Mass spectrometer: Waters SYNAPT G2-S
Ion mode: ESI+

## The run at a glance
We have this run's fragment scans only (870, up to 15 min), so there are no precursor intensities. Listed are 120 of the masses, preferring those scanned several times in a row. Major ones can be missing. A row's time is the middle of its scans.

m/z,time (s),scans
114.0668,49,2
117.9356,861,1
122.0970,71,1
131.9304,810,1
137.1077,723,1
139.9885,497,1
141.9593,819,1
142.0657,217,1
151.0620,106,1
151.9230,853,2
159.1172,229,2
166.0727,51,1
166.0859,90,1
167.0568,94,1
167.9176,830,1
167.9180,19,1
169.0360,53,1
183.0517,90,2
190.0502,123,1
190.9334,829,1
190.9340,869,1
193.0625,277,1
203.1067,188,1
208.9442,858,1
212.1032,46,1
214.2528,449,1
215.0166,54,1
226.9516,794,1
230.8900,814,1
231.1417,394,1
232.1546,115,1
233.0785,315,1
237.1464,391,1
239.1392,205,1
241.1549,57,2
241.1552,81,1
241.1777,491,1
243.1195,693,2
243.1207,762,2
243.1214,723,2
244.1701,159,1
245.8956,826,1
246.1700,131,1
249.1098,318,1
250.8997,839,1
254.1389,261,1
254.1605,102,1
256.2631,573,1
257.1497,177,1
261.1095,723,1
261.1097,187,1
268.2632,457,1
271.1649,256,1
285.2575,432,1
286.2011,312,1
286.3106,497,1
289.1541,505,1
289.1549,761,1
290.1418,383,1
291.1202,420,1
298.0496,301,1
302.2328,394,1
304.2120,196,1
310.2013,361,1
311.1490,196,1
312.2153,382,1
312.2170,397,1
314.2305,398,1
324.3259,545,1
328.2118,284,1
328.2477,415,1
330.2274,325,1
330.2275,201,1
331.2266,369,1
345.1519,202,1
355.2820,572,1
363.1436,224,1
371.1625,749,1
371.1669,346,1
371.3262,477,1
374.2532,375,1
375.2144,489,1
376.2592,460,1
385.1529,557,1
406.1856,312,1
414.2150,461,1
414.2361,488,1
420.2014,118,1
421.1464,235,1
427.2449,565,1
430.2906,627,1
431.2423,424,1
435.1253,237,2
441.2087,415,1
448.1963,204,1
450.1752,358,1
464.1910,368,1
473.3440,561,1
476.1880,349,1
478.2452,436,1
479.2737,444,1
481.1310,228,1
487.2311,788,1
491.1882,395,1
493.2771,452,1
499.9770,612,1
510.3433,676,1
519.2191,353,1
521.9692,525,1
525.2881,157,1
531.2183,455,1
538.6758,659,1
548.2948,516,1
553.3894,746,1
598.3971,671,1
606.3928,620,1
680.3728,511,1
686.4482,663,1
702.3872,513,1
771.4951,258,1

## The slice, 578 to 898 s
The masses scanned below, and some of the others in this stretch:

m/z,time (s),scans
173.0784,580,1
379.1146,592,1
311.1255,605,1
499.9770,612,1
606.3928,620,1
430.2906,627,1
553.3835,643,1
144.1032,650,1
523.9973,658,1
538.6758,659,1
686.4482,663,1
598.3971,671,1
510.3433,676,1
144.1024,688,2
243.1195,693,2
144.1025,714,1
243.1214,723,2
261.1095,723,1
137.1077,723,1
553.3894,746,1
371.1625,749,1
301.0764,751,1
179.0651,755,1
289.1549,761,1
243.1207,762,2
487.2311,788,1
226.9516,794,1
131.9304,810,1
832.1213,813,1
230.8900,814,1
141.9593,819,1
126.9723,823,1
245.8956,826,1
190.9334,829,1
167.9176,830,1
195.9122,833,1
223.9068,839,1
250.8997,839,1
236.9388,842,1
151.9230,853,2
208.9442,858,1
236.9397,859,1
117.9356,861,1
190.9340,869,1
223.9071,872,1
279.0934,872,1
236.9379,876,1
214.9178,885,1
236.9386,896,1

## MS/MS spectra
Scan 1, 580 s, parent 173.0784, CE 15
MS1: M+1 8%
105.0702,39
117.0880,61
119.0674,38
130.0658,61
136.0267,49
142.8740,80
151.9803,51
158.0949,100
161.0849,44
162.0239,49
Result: Formula: undetermined. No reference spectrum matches.

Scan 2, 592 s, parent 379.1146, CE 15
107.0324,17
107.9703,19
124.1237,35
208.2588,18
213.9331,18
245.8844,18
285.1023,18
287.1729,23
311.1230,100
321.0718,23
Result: Tentative composition C20H20NaO6+. Some main peaks are unassigned, so the spectrum may be mixed. The spectrum may be mixed.

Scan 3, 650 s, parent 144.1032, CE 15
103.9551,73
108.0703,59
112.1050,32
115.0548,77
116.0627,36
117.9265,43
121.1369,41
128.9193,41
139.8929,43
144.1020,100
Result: Tentative composition C7H14NO2+. This scan alone may not settle the call. Some main peaks are unassigned, so the spectrum may be mixed. The spectrum may be mixed.

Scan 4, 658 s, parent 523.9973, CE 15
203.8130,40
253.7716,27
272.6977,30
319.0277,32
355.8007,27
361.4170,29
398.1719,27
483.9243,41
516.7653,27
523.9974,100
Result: Tentative composition C10H17N5O14P3+. Some main peaks are unassigned, so the spectrum may be mixed. The spectrum may be mixed.

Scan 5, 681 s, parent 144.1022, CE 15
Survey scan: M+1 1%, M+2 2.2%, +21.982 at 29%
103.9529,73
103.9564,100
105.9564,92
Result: Tentative composition C7H14NO2+. This scan alone may not settle the call. Some main peaks are unassigned, so the spectrum may be mixed.

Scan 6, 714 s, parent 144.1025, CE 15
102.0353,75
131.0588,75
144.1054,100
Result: Tentative composition C7H14NO2+. This scan alone may not settle the call. The spectrum may be mixed.

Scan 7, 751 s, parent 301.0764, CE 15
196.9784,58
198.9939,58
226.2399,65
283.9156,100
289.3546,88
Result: Tentative composition C18H15NaOP+. This ion alone may not settle the call. Some main peaks are unassigned, so the spectrum may be mixed. The spectrum may be mixed.

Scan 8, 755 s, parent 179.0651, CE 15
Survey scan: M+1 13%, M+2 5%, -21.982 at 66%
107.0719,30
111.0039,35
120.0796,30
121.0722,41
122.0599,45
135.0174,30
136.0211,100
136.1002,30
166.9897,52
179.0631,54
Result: Neutral losses: C5H8 to 111.0039. Tentative composition C9H11N2S+. The call may need more than this one scan.

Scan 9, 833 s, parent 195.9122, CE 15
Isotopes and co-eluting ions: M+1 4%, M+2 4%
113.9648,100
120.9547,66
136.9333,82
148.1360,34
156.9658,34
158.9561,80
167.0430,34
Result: Likely inorganic or metal-containing ion. This scan alone may not settle the call. Confidence 0.78.

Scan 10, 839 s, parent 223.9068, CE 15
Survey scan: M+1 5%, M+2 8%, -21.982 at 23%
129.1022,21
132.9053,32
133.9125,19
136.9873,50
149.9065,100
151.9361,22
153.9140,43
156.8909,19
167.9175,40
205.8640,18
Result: Likely inorganic or metal-containing ion. This scan alone may not settle the call. Confidence 0.78.

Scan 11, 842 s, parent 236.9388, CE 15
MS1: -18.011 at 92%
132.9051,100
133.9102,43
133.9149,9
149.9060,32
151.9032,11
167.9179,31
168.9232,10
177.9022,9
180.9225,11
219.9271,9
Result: Likely inorganic or metal-containing ion. Confidence 0.80.

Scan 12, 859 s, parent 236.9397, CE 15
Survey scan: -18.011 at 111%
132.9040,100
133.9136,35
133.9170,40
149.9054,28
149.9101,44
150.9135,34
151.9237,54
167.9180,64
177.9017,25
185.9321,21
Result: Likely inorganic or metal-containing ion. This scan alone may not settle the call. Confidence 0.78.

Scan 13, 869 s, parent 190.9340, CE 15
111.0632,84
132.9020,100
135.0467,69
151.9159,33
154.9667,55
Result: Likely inorganic or metal-containing ion. This scan alone may not settle the call. Confidence 0.77.

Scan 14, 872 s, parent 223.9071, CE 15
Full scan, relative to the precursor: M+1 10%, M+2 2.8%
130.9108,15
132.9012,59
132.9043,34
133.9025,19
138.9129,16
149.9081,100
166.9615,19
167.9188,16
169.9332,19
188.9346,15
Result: Likely inorganic or metal-containing ion. This scan alone may not settle the call. Confidence 0.78.

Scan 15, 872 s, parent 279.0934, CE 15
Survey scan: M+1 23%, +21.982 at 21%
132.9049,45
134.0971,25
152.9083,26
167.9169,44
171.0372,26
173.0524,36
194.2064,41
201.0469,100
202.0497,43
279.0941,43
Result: Neutral losses: C6H6 to 201.0469. Small ions: 134.0971 C9H12N+. Formula: undetermined. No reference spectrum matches.

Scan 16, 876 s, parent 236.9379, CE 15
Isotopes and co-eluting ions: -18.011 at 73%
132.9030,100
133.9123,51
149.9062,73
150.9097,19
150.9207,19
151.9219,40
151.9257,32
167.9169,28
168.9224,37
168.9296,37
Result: Likely inorganic or metal-containing ion. Confidence 0.80.

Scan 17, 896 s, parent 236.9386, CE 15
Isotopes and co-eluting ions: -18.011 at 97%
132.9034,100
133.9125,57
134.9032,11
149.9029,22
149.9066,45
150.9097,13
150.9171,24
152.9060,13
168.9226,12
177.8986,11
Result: Likely inorganic or metal-containing ion. Confidence 0.80.

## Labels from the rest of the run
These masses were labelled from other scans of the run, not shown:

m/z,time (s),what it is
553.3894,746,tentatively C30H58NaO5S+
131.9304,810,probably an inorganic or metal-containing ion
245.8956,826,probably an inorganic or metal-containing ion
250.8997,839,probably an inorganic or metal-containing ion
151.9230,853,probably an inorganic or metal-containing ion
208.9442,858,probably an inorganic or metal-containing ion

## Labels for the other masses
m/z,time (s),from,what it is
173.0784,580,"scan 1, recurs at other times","unknown (perhaps background, or a peak's tail)"
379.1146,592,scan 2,tentatively C20H20NaO6+ (the spectrum may be mixed)
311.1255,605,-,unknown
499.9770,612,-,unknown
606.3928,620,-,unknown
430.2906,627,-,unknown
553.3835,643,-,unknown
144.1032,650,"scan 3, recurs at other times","tentatively C7H14NO2+ (the spectrum may be mixed) (perhaps background, or a peak's tail)"
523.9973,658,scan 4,tentatively C10H17N5O14P3+ (the spectrum may be mixed)
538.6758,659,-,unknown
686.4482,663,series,"probably a PEG-type polymer or detergent, in a series with steps of C2H4O"
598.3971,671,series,"probably a PEG-type polymer or detergent, in a series with steps of C2H4O"
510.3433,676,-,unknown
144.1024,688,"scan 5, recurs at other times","tentatively C7H14NO2+ (the spectrum may be mixed) (perhaps background, or a peak's tail)"
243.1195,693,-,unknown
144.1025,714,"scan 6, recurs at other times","tentatively C7H14NO2+ (the spectrum may be mixed) (perhaps background, or a peak's tail)"
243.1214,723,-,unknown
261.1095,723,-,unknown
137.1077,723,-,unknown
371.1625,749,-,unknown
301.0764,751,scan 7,tentatively C18H15NaOP+ (the spectrum may be mixed)
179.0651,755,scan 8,tentatively C9H11N2S+
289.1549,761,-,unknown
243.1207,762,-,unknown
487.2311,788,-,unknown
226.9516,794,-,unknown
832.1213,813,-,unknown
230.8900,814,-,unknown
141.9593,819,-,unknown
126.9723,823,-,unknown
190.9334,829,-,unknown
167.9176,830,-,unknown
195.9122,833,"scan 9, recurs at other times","probably an inorganic or metal-containing ion (perhaps background, or a peak's tail)"
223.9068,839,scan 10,probably an inorganic or metal-containing ion
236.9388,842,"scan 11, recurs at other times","probably an inorganic or metal-containing ion (perhaps background, or a peak's tail)"
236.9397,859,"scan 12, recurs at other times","probably an inorganic or metal-containing ion (perhaps background, or a peak's tail)"
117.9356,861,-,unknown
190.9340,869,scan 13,probably an inorganic or metal-containing ion
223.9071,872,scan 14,probably an inorganic or metal-containing ion
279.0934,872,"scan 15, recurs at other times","unknown (perhaps background, or a peak's tail)"
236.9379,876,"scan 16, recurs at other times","probably an inorganic or metal-containing ion (perhaps background, or a peak's tail)"
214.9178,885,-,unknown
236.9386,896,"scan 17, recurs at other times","probably an inorganic or metal-containing ion (perhaps background, or a peak's tail)"